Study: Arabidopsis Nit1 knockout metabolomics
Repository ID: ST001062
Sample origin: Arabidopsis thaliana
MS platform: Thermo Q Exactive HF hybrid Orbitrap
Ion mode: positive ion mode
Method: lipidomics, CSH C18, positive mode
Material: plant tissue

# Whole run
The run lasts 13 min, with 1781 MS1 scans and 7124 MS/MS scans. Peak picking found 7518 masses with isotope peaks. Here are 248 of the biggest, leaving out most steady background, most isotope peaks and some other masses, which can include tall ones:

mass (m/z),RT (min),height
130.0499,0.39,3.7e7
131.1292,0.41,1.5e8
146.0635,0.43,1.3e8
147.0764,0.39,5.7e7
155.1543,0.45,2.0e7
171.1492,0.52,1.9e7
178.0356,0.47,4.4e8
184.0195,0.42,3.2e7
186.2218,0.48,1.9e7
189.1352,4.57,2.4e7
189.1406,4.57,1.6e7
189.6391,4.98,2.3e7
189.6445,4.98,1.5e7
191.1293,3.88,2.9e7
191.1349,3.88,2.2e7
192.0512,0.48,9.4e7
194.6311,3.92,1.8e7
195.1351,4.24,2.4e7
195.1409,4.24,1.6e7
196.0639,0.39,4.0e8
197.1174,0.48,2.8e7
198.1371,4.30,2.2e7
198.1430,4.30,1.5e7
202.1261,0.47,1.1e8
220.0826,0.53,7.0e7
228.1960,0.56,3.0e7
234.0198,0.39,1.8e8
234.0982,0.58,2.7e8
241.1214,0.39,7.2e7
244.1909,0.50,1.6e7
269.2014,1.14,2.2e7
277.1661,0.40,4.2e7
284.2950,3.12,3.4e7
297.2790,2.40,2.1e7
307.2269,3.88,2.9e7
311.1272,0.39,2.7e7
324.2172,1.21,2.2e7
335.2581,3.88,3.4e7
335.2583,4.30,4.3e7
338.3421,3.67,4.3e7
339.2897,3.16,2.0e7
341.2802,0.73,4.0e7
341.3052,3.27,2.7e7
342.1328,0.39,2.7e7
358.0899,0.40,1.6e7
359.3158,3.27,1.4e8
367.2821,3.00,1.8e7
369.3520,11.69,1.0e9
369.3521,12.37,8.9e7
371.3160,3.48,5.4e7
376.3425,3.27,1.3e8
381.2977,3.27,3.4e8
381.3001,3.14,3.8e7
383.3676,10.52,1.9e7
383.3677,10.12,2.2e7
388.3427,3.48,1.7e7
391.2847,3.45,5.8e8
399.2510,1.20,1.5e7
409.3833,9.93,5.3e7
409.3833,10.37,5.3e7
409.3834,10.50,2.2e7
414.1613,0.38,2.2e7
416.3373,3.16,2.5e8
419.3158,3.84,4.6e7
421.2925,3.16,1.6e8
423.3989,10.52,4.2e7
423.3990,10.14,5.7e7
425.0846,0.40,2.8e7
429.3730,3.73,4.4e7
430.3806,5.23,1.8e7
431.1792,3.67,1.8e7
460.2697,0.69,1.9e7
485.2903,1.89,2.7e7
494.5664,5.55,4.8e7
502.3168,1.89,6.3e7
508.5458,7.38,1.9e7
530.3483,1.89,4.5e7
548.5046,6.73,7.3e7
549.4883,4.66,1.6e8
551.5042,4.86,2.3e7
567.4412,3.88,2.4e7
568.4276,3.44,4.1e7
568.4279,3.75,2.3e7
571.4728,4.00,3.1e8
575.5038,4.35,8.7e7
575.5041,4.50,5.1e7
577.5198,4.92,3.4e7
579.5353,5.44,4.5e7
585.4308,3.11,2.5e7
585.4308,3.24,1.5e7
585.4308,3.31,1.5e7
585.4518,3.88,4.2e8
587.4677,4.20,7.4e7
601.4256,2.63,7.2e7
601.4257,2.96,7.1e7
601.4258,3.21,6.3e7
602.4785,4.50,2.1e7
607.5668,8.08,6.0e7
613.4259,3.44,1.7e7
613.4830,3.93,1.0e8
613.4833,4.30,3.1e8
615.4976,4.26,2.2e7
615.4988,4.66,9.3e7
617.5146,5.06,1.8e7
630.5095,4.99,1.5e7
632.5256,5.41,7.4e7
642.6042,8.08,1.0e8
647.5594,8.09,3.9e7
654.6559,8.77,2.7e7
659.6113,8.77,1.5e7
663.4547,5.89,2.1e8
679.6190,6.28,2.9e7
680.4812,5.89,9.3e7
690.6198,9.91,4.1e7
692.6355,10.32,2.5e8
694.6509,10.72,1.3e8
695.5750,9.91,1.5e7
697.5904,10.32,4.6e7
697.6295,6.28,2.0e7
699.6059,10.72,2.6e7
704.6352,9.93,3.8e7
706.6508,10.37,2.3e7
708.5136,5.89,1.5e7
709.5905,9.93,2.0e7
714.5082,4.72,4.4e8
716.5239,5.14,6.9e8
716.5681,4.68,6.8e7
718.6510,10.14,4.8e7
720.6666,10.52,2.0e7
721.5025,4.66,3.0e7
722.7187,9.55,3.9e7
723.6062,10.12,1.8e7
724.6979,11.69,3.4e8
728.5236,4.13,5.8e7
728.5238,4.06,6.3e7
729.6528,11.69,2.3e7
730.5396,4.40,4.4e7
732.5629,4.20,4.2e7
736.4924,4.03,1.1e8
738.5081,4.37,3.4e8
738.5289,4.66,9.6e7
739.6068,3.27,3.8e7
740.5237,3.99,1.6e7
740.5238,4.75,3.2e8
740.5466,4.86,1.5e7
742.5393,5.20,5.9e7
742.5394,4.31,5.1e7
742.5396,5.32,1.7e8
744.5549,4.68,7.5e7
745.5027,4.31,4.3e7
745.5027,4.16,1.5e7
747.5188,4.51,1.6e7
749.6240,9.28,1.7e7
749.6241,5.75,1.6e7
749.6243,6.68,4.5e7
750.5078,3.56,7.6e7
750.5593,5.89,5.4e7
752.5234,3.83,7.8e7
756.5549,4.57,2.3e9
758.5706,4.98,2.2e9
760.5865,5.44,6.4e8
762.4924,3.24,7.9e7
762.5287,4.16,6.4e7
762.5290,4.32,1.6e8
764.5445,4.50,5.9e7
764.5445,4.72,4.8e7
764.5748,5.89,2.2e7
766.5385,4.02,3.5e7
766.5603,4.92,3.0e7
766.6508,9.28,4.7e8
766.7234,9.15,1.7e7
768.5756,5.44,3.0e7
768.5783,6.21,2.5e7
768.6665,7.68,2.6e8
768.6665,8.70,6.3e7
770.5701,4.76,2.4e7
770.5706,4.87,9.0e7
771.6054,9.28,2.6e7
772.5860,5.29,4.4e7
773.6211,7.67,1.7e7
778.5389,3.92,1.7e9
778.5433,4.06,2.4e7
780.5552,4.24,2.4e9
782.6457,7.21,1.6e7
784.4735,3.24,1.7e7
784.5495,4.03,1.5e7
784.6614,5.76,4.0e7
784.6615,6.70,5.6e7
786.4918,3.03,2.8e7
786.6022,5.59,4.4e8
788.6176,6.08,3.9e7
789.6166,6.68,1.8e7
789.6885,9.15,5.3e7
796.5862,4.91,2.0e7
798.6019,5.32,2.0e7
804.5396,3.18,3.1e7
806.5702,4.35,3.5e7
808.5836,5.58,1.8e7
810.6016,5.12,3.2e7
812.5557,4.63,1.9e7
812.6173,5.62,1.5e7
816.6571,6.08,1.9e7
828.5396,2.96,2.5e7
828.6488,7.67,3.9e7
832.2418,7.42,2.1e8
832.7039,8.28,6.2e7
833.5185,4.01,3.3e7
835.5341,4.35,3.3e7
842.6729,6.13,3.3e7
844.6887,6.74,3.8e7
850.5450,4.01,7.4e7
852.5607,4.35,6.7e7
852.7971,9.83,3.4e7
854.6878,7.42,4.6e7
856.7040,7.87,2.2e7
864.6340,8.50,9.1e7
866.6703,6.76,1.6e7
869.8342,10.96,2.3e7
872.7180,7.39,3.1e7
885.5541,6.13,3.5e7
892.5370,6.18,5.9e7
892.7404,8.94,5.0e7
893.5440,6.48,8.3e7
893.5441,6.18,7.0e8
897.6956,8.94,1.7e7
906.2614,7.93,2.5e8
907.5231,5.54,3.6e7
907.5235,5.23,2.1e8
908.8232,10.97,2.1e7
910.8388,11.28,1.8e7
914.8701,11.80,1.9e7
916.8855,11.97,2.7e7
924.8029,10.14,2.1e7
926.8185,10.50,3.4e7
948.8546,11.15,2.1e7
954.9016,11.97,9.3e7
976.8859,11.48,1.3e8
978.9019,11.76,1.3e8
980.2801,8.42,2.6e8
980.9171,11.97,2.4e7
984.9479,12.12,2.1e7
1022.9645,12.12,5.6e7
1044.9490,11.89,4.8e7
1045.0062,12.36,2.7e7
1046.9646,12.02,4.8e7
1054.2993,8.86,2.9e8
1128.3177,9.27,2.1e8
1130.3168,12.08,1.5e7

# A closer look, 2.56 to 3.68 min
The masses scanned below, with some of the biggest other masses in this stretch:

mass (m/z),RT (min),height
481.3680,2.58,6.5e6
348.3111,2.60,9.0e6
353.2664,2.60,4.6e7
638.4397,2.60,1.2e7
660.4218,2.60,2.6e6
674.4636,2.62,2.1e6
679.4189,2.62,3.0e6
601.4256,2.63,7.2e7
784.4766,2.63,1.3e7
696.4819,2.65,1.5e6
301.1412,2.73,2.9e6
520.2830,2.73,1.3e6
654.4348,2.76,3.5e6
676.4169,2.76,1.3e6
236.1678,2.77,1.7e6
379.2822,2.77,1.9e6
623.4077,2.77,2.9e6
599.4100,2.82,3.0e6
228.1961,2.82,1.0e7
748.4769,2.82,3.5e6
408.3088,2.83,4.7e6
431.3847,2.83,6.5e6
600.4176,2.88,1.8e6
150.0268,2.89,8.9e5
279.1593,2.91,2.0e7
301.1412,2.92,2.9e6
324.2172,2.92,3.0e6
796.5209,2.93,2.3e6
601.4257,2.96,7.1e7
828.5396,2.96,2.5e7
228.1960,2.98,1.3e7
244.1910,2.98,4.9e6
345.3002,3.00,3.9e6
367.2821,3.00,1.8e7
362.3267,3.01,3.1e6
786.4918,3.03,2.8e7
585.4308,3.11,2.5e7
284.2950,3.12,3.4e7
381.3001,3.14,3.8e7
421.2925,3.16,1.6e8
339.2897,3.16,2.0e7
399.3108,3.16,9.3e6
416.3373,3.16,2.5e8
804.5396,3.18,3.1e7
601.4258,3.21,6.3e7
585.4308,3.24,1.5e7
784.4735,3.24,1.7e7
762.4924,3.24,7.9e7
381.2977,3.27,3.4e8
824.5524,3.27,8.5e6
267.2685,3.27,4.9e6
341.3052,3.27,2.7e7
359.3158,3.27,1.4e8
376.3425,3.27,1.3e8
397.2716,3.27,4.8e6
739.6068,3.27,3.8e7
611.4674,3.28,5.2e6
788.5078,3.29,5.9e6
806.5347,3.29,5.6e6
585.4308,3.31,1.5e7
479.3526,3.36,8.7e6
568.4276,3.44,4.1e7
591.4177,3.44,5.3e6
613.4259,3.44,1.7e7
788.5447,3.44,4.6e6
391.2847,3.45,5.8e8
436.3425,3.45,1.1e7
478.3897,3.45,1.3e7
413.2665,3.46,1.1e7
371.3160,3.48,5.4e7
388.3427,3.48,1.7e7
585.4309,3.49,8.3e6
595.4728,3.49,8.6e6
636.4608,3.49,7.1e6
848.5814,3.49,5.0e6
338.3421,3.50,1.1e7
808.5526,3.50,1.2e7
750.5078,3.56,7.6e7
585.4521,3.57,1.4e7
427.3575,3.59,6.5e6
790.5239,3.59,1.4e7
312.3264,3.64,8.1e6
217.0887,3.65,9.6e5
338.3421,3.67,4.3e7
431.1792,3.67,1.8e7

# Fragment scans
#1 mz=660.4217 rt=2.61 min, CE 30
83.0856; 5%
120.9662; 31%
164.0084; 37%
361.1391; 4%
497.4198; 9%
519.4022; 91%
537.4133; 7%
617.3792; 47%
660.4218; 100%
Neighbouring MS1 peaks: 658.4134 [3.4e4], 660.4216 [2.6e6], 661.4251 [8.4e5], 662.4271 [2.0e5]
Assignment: Tentatively the lipid PE 27:0;O (C32H64NO9P, [M+Na]+).
Assigned peaks: 660.4218 C32H64NNaO9P+ precursor; 617.3792 C30H59NaO9P+ loss of C2H5N; 537.4133 C30H58NaO6+ loss of C2H6NO3P; 519.4022 C30H56NaO5+ loss of C2H8NO4P; 497.4198 C30H57O5+ loss of C2H7NNaO4P; 361.1391 C14H27NaO7P+; 164.0084 C2H8NNaO4P+; 83.0856 C6H11+

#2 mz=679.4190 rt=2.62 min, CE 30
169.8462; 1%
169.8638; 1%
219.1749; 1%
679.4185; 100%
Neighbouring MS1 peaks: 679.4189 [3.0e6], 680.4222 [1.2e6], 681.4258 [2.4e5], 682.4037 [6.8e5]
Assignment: Likely formula C39H60O8 ([M+Na]+, ion C39H60NaO8+).

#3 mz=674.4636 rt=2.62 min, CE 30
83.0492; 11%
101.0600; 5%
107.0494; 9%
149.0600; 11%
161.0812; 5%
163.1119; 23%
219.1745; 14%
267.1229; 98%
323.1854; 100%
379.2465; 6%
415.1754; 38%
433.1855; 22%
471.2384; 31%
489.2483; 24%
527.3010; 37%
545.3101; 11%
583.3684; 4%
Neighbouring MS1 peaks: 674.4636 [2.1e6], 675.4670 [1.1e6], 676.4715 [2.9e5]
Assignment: Appears at about the same time as scan 2, and the two masses fit one molecule, C39H60O8, as [M+Na]+ there and [M+NH4]+ here. [M+NH4]+ of C39H60O8, probably CC(C)(C)c1cc(CCC(=O)OCC(CO)(CO)COC(=O)CCc2cc(C(C)(C)C)c(O)c(C(C)(C)C)c2)cc(C(C)(C)C)c1O. Class: Benzene and substituted derivatives.
Assigned peaks: 545.3101 C31H45O8+ loss of C8H19N; 489.2483 C27H37O8+ loss of C12H27N; 433.1855 C23H29O8+; 323.1854 C18H27O5+; 267.1229 C14H19O5+; 219.1745 C15H23O+; 163.1119 C11H15O+; 161.0812 C7H13O4+; 149.0600 C9H9O2+; 107.0494 C7H7O+ hydroxybenzyl; 101.0600 C5H9O2+; 83.0492 C5H7O+
Possible structures for C39H60O8 [M+NH4]+ (probability): CC(C)(C)c1cc(CCC(=O)OCC(CO)(CO)COC(=O)CCc2cc(C(C)(C)C)c(O)c(C(C)(C)C)c2)cc(C(C)(C)C)c1O, p=77%; none of these, p=23%

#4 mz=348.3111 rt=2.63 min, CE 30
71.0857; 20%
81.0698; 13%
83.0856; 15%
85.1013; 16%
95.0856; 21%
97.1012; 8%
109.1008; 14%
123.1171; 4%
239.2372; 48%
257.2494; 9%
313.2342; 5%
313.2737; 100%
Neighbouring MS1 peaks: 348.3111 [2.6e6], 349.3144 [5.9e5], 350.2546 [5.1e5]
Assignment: MG 16:0, C19H38O4, [M+NH4]+ (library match).
Assigned peaks: 313.2737 C19H37O3+ loss of H2O + NH3; 239.2372 C16H31O+; 123.1171 C9H15+; 109.1008 C8H13+; 97.1012 C7H13+; 95.0856 C7H11+; 85.1013 C6H13+; 83.0856 C6H11+; 81.0698 C6H9+; 71.0857 C5H11+

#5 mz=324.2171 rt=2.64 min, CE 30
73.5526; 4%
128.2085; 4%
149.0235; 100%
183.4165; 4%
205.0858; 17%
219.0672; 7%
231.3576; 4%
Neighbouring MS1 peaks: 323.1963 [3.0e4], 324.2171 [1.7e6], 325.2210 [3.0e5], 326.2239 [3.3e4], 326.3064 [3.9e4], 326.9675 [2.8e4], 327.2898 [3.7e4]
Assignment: Ion formula probably C18H30NO4+. Class: Benzene and substituted derivatives.
Assigned peaks: 149.0235 C8H5O3+

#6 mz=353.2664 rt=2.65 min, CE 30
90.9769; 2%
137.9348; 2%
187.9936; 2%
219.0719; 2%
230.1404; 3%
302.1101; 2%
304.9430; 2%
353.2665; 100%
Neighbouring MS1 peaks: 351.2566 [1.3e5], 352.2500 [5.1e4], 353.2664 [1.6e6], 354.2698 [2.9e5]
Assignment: Comes out with scan 4, and together they fit one molecule, C19H38O4, as [M+NH4]+ there and [M+Na]+ here. The ion is then C19H38NaO4+.

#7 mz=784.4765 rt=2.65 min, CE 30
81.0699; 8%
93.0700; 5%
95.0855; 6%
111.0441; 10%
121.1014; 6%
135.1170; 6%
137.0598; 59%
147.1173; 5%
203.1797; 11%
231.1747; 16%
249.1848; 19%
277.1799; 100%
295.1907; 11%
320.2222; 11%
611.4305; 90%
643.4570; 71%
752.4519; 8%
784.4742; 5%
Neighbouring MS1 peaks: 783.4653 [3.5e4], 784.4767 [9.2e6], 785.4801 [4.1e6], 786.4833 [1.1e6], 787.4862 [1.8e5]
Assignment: Likely formula C41H70NO11P ([M+H]+, ion C41H71NO11P+). Class: Glycerophospholipids. This ion alone may not settle the call.
Assigned peaks: 784.4742 C41H71NO11P+ precursor; 752.4519 C40H67NO10P+ loss of CH4O; 643.4570 C39H63O7+ loss of C2H8NO4P; 320.2222 C19H30NO3+; 295.1907 C17H27O4+; 277.1799 C17H25O3+; 249.1848 C16H25O2+; 231.1747 C16H23O+; 203.1797 C15H23+; 147.1173 C11H15+; 137.0598 C8H9O2+; 135.1170 C10H15+; 111.0441 C6H7O2+; 95.0855 C7H11+; 93.0700 C7H9+; 81.0699 C6H9+

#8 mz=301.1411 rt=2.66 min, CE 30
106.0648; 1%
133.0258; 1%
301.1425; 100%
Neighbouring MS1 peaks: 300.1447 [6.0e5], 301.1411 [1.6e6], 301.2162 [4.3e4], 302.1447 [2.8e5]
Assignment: Composition C16H22NaO4+; not identified further. This ion alone may not settle the call.

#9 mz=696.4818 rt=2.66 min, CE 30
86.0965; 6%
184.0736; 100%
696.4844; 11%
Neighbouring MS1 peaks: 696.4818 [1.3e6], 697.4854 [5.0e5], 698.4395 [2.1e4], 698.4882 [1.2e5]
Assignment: Tentatively the lipid PC 27:0;O2 (C35H70NO10P, [M+H]+).
Assigned peaks: 696.4844 C35H71NO10P+ precursor; 184.0736 C5H15NO4P+; 86.0965 C5H12N+

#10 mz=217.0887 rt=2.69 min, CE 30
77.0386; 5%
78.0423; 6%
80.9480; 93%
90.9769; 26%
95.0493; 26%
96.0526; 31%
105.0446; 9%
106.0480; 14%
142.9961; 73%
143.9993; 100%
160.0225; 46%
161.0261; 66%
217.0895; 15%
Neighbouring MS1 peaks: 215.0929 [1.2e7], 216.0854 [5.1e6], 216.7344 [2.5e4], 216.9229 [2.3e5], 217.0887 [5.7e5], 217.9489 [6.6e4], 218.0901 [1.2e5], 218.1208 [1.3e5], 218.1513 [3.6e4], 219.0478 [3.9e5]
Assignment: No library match. No formula scored well. Losses from the precursor: C4H8 to 161.0261. Small ions: 95.0493 C6H7O+.

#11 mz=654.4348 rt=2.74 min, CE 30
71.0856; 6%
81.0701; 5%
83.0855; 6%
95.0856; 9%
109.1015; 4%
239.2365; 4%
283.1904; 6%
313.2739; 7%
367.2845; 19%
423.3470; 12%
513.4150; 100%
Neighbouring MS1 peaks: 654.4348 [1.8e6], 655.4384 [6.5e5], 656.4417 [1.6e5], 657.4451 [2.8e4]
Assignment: Ion formula probably C32H65NO10P+.
Assigned peaks: 513.4150 C30H57O6+ loss of C2H8NO4P; 423.3470 C26H47O4+; 367.2845 C22H39O4+; 313.2739 C19H37O3+; 283.1904 C16H27O4+; 239.2365 C16H31O+; 109.1015 C8H13+; 95.0856 C7H11+; 83.0855 C6H11+; 81.0701 C6H9+; 71.0856 C5H11+

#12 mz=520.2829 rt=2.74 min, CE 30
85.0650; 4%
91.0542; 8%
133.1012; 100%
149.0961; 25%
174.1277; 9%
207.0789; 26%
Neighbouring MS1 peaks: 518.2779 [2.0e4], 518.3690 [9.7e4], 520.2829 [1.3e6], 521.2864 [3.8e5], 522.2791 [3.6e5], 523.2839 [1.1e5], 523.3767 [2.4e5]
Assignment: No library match. Ranked ion formulas (unconfirmed): C29H43ClNO5+, score 0.18. Small ions: 174.1277 C12H16N+, 149.0961 C10H13O+, 133.1012 C10H13+, 91.0542 C7H7+.

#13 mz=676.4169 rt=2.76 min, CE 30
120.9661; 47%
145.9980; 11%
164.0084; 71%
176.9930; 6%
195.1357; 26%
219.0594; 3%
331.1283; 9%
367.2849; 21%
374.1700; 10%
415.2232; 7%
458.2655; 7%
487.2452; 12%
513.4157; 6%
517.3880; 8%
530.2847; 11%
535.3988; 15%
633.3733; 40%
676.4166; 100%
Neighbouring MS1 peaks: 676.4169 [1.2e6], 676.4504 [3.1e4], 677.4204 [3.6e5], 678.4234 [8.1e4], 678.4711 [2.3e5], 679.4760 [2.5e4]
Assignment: Tentatively the lipid PE 27:0;O2 (C32H64NO10P, [M+Na]+).
Assigned peaks: 676.4166 C32H64NNaO10P+ precursor; 633.3733 C30H59NaO10P+ loss of C2H5N; 535.3988 C30H56NaO6+ loss of C2H8NO4P; 530.2847 C24H46NNaO8P+ loss of C8H18O2; 513.4157 C30H57O6+ loss of C2H7NNaO4P; 458.2655 C21H42NNaO6P+; 415.2232 C19H37NaO6P+; 374.1700 C15H30NNaO6P+; 367.2849 C22H39O4+; 331.1283 C13H25NaO6P+; 195.1357 C10H20NaO2+; 176.9930 C3H7NaO5P+; 164.0084 C2H8NNaO4P+; 145.9980 C2H6NNaO3P+

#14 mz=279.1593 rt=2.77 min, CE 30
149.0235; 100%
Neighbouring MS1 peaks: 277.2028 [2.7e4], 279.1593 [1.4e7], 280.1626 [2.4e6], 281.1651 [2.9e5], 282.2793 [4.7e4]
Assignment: Tentatively Dibutyl phthalate, CCCCOC(=O)c1ccccc1C(=O)OCCCC or a related isomer (C16H22O4, [M+H]+).
Assigned peaks: 149.0235 C8H5O3+ loss of C8H18O
Possible structures for C16H22O4 [M+H]+ (probability): Dibutyl phthalate, CCCCOC(=O)c1ccccc1C(=O)OCCCC, p=48%; Diisobutyl phthalate, CC(C)COC(=O)c1ccccc1C(=O)OCC(C)C, p=7%; Octyl hydrogen phthalate, CCCCCCCCOC(=O)c1ccccc1C(=O)O, p=6%; none of these, p=39%

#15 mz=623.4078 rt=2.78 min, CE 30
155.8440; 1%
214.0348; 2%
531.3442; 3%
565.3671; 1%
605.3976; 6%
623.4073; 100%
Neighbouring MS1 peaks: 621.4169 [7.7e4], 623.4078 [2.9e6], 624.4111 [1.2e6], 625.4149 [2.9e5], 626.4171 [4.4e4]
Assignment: Likely formula C40H56O4 ([M+Na]+, ion C40H56NaO4+). Class: Prenol lipids.
Assigned peaks: 623.4073 C40H56NaO4+ precursor; 605.3976 C40H54NaO3+ loss of H2O; 531.3442 C33H48NaO4+ loss of C7H8
Possible structures for C40H56O4 [M+Na]+ (probability): 9'-cis-neoxanthin, CC(C=C=C1C(C)(C)CC(O)CC1(C)O)=CC=CC(C)=CC=CC=C(C)C=CC=C(C)C=CC12OC1(C)CC(O)CC2(C)C, p=12%; CC(=O)CC(O)CC(C)=C(C)CC(=O)C(C)=CC=CC(C)=CC=CC=C(C)C=CC=C(C)C=CC1=C(C)CC(O)CC1(C)C (in silico), p=5%; capsorubin, CC(C=CC=C(C)C=CC(=O)C1(C)CC(O)CC1(C)C)=CC=CC=C(C)C=CC=C(C)C=CC(=O)C1(C)CC(O)CC1(C)C, p=3%; none of these, p=80%

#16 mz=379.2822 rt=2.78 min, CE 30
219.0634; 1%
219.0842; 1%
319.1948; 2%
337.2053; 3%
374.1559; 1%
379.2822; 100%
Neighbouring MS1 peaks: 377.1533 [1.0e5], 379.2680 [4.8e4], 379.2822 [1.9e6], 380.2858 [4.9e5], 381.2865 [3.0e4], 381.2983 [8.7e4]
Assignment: Composition C21H40NaO4+; not identified further. This ion alone may not settle the call.

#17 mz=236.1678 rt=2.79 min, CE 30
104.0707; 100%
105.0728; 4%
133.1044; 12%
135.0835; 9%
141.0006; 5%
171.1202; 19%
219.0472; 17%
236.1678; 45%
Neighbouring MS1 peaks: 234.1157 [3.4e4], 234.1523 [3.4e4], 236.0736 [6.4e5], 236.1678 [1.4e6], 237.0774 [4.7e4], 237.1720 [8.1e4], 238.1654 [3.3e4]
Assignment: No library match. Ranked ion formulas (unconfirmed): C11H26NO2S+, score 0.85. If right, neutral C11H25NO2S, [M+H]+. Assuming C11H26NO2S+: assigned product ions: 171.1202 C10H19S+, 135.0835 C6H15OS+, 133.1044 C7H17S+, 104.0707 C4H10NO2+.

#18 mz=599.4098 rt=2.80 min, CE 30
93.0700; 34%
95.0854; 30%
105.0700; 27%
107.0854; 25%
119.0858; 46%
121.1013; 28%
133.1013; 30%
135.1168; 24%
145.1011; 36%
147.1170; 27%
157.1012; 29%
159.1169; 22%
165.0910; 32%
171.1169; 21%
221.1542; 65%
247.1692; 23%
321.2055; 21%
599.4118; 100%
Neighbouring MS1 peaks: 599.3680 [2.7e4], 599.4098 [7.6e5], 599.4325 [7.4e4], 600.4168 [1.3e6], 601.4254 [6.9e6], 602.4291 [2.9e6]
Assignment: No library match. No formula scored well. Small ions: 171.1169 C13H15+, 159.1169 C12H15+, 157.1012 C12H13+, 147.1170 C11H15+, 145.1011 C11H13+, 135.1168 C10H15+, 133.1013 C10H13+, 119.0858 C9H11+, 107.0854 C8H11+, 105.0700 C8H9+, 95.0854 C7H11+, 93.0700 C7H9+.

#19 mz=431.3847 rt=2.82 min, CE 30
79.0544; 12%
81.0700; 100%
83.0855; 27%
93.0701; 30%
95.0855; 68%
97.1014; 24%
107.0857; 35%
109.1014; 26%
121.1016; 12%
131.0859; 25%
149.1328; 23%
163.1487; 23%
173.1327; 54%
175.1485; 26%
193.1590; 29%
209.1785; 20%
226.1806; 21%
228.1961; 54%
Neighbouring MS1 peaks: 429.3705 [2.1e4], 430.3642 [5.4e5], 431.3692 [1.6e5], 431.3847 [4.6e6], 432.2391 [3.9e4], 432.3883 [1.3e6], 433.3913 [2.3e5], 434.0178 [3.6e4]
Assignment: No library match. Ranked ion formulas (unconfirmed): C24H51N2O4+, score 0.81. Assuming C24H51N2O4+: fragments: 228.1961 C13H26NO2+, 226.1806 C13H24NO2+, 193.1590 C13H21O+, 175.1485 C13H19+, 173.1327 C13H17+, 163.1487 C12H19+, 149.1328 C11H17+, 131.0859 C10H11+, 109.1014 C8H13+, 107.0857 C8H11+, 97.1014 C7H13+, 95.0855 C7H11+, 93.0701 C7H9+, 83.0855 C6H11+, 81.0700 C6H9+, 79.0544 C6H7+.

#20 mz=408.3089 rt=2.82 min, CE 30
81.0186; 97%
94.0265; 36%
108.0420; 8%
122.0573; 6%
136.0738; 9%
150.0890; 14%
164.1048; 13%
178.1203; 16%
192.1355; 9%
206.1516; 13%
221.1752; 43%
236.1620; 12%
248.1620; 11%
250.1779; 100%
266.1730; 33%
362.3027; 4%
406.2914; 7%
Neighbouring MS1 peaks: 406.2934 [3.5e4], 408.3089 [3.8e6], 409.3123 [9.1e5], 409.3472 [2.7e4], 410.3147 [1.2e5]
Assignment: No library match. Ranked ion formulas (unconfirmed): C22H43NNaO4+, score 0.09.

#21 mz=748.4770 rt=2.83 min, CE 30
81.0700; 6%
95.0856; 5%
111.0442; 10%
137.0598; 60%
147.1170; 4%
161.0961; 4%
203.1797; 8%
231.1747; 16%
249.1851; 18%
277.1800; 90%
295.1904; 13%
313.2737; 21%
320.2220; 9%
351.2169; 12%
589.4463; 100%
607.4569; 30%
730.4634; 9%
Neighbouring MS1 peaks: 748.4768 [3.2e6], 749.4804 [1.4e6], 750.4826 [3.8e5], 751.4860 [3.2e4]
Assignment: Ion formula probably C38H71NO11P+.
Assigned peaks: 607.4569 C36H63O7+ loss of C2H8NO4P; 589.4463 C36H61O6+; 351.2169 C20H31O5+; 320.2220 C19H30NO3+; 313.2737 C19H37O3+; 295.1904 C17H27O4+; 277.1800 C17H25O3+; 249.1851 C16H25O2+; 231.1747 C16H23O+; 203.1797 C15H23+; 161.0961 C11H13O+; 147.1170 C11H15+; 137.0598 C8H9O2+; 111.0442 C6H7O2+; 95.0856 C7H11+; 81.0700 C6H9+

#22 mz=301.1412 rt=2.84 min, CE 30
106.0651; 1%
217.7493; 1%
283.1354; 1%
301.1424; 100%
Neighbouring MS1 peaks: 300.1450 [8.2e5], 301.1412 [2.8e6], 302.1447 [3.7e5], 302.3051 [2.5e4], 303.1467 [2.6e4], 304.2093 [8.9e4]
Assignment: Composition C16H22NaO4+; not identified further. This ion alone may not settle the call.

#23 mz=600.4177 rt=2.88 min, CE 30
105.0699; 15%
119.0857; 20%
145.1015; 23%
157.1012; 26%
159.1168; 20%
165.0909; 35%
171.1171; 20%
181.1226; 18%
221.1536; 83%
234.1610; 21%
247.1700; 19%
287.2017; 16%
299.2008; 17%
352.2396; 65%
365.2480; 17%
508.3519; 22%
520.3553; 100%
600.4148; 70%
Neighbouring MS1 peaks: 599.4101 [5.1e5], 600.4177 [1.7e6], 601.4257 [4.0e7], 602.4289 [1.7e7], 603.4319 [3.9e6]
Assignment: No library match. No formula scored well. Small ions: 171.1171 C13H15+, 159.1168 C12H15+, 157.1012 C12H13+, 145.1015 C11H13+, 119.0857 C9H11+, 105.0699 C8H9+.

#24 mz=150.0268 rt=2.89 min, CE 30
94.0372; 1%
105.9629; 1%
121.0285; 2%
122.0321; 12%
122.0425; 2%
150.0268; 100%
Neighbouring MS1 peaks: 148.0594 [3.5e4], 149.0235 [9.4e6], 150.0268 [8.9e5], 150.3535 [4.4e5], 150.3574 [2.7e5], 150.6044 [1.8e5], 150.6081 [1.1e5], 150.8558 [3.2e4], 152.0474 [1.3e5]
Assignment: Composition C8H5O3+; not identified further. What was isolated is the M+1 isotope of that ion.

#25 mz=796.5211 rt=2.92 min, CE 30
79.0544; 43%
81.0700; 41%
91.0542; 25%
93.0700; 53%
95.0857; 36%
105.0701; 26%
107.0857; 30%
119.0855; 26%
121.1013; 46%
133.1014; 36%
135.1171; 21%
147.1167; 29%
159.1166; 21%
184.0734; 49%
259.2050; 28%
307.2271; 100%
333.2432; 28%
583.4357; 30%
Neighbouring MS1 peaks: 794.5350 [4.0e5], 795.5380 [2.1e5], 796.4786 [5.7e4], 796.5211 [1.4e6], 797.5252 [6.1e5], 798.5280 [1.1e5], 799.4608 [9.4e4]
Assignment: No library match. No formula scored well. Small ions: 159.1166 C12H15+, 147.1167 C11H15+, 135.1171 C10H15+, 133.1014 C10H13+, 119.0855 C9H11+, 107.0857 C8H11+, 105.0701 C8H9+, 95.0857 C7H11+, 93.0700 C7H9+, 91.0542 C7H7+, 81.0700 C6H9+, 79.0544 C6H7+.

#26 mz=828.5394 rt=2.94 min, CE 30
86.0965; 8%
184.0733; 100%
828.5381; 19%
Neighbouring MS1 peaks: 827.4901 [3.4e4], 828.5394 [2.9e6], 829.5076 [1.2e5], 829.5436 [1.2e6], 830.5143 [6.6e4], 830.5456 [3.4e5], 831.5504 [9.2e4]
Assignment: Probably PC 36:5;O3, C44H78NO11P, as [M+H]+.
Assigned peaks: 828.5381 C44H79NO11P+ precursor; 184.0733 C5H15NO4P+; 86.0965 C5H12N+

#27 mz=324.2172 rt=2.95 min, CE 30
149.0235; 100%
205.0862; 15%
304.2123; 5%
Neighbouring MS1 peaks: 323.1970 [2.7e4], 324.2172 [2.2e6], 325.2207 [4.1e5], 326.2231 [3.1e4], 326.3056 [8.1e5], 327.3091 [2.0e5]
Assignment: Likely formula C18H26O4 ([M+NH4]+, ion C18H30NO4+). Class: Benzene and substituted derivatives.
Assigned peaks: 149.0235 C8H5O3+
Possible structures for C18H26O4 [M+NH4]+ (probability): 1-O-butyl 2-O-hexyl benzene-1,2-dicarboxylate, CCCCCCOC(=O)c1ccccc1C(=O)OCCCC, p=12%; none of these, p=88%

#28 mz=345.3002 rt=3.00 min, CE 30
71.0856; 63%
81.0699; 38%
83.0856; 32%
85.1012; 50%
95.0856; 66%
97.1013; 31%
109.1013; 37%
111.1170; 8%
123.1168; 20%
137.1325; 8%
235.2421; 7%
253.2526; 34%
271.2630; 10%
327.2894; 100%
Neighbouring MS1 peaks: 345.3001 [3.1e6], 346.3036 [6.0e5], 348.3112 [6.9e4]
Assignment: Probably MG 17:0, C20H40O4, as [M+H]+.
Assigned peaks: 327.2894 C20H39O3+ loss of H2O; 271.2630 C17H35O2+ loss of C3H6O2; 253.2526 C17H33O+ loss of C3H8O3; 235.2421 C17H31+; 137.1325 C10H17+; 123.1168 C9H15+; 111.1170 C8H15+; 109.1013 C8H13+; 97.1013 C7H13+; 95.0856 C7H11+; 85.1012 C6H13+; 83.0856 C6H11+; 81.0699 C6H9+; 71.0856 C5H11+

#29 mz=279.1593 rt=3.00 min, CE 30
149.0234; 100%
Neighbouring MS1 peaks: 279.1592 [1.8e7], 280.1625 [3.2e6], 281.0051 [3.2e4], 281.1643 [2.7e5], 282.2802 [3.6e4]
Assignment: Tentatively Dibutyl phthalate, CCCCOC(=O)c1ccccc1C(=O)OCCCC or a related isomer (C16H22O4, [M+H]+).
Assigned peaks: 149.0234 C8H5O3+ loss of C8H18O
Possible structures for C16H22O4 [M+H]+ (probability): Dibutyl phthalate, CCCCOC(=O)c1ccccc1C(=O)OCCCC, p=48%; Diisobutyl phthalate, CC(C)COC(=O)c1ccccc1C(=O)OCC(C)C, p=6%; Octyl hydrogen phthalate, CCCCCCCCOC(=O)c1ccccc1C(=O)O, p=6%; none of these, p=40%

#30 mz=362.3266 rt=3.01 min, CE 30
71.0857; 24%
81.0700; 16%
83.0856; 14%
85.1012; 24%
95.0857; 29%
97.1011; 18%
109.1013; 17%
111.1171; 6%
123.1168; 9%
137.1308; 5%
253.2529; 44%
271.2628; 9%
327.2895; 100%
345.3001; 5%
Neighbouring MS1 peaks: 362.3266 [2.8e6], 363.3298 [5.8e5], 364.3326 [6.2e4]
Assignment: Comes out with scan 28, and together they fit one molecule, C20H40O4, as [M+H]+ there and [M+NH4]+ here. Probably MG 17:0, C20H40O4, as [M+NH4]+.
Assigned peaks: 345.3001 C20H41O4+ loss of NH3; 327.2895 C20H39O3+ loss of H2O + NH3; 271.2628 C17H35O2+ loss of C3H9NO2; 253.2529 C17H33O+; 123.1168 C9H15+; 111.1171 C8H15+; 109.1013 C8H13+; 97.1011 C7H13+; 95.0857 C7H11+; 85.1012 C6H13+; 83.0856 C6H11+; 81.0700 C6H9+; 71.0857 C5H11+

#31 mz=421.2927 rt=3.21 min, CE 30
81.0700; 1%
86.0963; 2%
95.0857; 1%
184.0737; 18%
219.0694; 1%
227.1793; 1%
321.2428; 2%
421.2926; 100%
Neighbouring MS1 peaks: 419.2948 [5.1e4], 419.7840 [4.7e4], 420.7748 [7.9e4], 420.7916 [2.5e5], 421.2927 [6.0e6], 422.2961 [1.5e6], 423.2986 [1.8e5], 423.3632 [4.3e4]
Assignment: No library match. No formula scored well. Small ions: 95.0857 C7H11+, 86.0963 C5H12N+.

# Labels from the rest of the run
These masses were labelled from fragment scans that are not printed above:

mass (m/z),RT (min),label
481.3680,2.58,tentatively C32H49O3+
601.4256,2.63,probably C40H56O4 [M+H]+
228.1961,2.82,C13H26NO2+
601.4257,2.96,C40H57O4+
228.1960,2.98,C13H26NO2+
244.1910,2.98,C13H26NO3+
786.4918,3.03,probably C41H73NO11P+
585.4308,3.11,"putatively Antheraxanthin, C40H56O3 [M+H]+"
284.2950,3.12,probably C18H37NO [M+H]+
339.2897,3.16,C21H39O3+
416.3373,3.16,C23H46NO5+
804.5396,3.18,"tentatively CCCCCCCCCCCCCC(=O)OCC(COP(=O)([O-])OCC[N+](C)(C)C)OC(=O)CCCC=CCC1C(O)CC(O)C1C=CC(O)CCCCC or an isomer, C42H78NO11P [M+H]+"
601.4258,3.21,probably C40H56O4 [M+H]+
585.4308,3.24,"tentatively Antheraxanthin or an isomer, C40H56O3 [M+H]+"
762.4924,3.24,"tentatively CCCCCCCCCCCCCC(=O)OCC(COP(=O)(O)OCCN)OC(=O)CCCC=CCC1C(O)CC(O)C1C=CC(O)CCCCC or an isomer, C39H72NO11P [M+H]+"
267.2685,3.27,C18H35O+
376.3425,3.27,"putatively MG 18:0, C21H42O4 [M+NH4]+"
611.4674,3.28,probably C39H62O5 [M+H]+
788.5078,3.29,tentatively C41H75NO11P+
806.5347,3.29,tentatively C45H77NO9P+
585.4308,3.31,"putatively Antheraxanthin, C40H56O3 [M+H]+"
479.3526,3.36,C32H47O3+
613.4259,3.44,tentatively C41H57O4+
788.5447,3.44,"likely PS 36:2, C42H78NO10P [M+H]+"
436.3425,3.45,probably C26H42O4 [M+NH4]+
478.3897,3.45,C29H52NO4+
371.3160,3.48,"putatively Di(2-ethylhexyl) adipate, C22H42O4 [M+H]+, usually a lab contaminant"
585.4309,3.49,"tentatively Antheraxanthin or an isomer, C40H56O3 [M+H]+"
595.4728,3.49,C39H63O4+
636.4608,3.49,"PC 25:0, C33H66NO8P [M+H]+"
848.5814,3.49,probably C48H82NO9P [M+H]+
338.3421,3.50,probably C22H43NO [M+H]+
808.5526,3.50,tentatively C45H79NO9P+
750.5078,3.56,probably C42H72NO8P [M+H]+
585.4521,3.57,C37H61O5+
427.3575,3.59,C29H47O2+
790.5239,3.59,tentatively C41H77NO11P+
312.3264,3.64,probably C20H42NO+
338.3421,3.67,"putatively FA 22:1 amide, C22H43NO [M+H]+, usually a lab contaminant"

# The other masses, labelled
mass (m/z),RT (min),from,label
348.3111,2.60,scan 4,"putatively MG 16:0, C19H38O4 [M+NH4]+"
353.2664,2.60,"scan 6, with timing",probably [M+Na]+ of the molecule that gives 348.3111 (putatively MG 16:0)
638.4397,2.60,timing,probably [M+H]+ of the molecule that gives 660.4218 (tentatively PE 27:0;O)
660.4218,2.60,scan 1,"tentatively PE 27:0;O, C32H64NO9P [M+Na]+"
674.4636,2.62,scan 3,"likely CC(C)(C)c1cc(CCC(=O)OCC(CO)(CO)COC(=O)CCc2cc(C(C)(C)C)c(O)c(C(C)(C)C)c2)cc(C(C)(C)C)c1O, C39H60O8 [M+NH4]+, usually a lab contaminant"
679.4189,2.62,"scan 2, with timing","probably [M+Na]+ of the molecule that gives 674.4636 (C39H60O8), usually a lab contaminant"
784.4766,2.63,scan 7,probably C41H70NO11P [M+H]+
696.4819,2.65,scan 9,"tentatively PC 27:0;O2, C35H70NO10P [M+H]+"
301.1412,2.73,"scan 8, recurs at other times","probably C16H22NaO4+ (perhaps background, or a peak's tail)"
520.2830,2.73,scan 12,unassigned
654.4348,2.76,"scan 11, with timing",probably [M+H]+ of the molecule that gives 676.4169 (tentatively PE 27:0;O2)
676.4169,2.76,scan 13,"tentatively PE 27:0;O2, C32H64NO10P [M+Na]+"
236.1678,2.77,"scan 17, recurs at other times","unassigned (perhaps background, or a peak's tail)"
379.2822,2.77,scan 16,probably C21H40NaO4+
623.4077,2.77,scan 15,probably C40H56O4 [M+Na]+
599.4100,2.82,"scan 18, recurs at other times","unassigned (perhaps background, or a peak's tail)"
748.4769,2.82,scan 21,tentatively C38H71NO11P+
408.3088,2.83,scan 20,unassigned
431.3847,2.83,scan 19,unassigned
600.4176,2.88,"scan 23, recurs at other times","unassigned (perhaps background, or a peak's tail)"
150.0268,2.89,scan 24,perhaps an isotope peak of C8H5O3+
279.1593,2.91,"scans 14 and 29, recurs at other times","tentatively Dibutyl phthalate or an isomer, C16H22O4 [M+H]+, usually a lab contaminant (perhaps background, or a peak's tail)"
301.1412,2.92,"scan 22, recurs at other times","probably C16H22NaO4+ (perhaps background, or a peak's tail)"
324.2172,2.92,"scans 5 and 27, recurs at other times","probably C18H26O4 [M+NH4]+ (perhaps background, or a peak's tail)"
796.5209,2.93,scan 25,unassigned
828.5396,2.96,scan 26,"likely PC 36:5;O3, C44H78NO11P [M+H]+"
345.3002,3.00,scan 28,"likely MG 17:0, C20H40O4 [M+H]+"
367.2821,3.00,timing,probably [M+Na]+ of the molecule that gives 345.3002 (likely MG 17:0)
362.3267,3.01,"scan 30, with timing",probably [M+NH4]+ of the molecule that gives 345.3002 (likely MG 17:0)
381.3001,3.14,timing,probably [M+H-H2O]+ of the molecule that gives 416.3373 (C23H42O5)
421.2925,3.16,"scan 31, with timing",probably [M+Na]+ of the molecule that gives 416.3373 (C23H42O5)
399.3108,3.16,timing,probably [M+H]+ of the molecule that gives 416.3373 (C23H42O5)
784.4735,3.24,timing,probably [M+Na]+ of the molecule that gives 762.4924 (C39H72NO11P)
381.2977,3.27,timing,probably [M+Na]+ of the molecule that gives 376.3425 (putatively MG 18:0)
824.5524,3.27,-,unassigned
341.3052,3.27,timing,probably [M+H-H2O]+ of the molecule that gives 376.3425 (putatively MG 18:0)
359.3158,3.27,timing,probably [M+H]+ of the molecule that gives 376.3425 (putatively MG 18:0)
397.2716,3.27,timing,probably [M+K]+ of the molecule that gives 376.3425 (putatively MG 18:0)
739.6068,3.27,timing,probably [2M+Na]+ of the molecule that gives 376.3425 (putatively MG 18:0)
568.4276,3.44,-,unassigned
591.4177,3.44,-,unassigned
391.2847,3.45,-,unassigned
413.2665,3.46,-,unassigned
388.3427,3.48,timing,"probably [M+NH4]+ of the molecule that gives 371.3160 (putatively Di(2-ethylhexyl) adipate), usually a lab contaminant"
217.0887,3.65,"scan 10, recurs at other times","unassigned (perhaps background, or a peak's tail)"
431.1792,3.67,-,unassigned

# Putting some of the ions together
- At 2.60 min, 2 masses probably come from one molecule, putatively MG 16:0 (C19H38O4): 348.3111 [M+NH4]+ and 353.2664 [M+Na]+.
- At 2.60 min, 2 masses probably come from one molecule, tentatively PE 27:0;O (C32H64NO9P): 660.4218 [M+Na]+ and 638.4397 [M+H]+.
- At 2.62 min, 2 masses probably come from one molecule, likely CC(C)(C)c1cc(CCC(=O)OCC(CO)(CO)COC(=O)CCc2cc(C(C)(C)C)c(O)c(C(C)(C)C)c2)cc(C(C)(C)C)c1O (C39H60O8), usually a lab contaminant: 674.4636 [M+NH4]+ and 679.4189 [M+Na]+.
- At 2.76 min, 2 masses probably come from one molecule, tentatively PE 27:0;O2 (C32H64NO10P): 676.4169 [M+Na]+ and 654.4348 [M+H]+.
- At 3.00 min, 3 masses probably come from one molecule, likely MG 17:0 (C20H40O4): 345.3002 [M+H]+, 367.2821 [M+Na]+ and 362.3267 [M+NH4]+.
- At 3.16 min, 4 masses probably come from one molecule, C23H42O5: 416.3373 [M+NH4]+, 399.3108 [M+H]+, 421.2925 [M+Na]+ and 381.3001 [M+H-H2O]+.
- At 3.24 min, 2 masses probably come from one molecule, tentatively CCCCCCCCCCCCCC(=O)OCC(COP(=O)(O)OCCN)OC(=O)CCCC=CCC1C(O)CC(O)C1C=CC(O)CCCCC or an isomer (C39H72NO11P): 762.4924 [M+H]+ and 784.4735 [M+Na]+.
- At 3.27 min, 6 masses probably come from one molecule, putatively MG 18:0 (C21H42O4): 376.3425 [M+NH4]+, 359.3158 [M+H]+, 381.2977 [M+Na]+, 397.2716 [M+K]+, 341.3052 [M+H-H2O]+ and 739.6068 [2M+Na]+.
- At 3.48 min, 2 masses probably come from one molecule, putatively Di(2-ethylhexyl) adipate (C22H42O4), usually a lab contaminant: 371.3160 [M+H]+ and 388.3427 [M+NH4]+.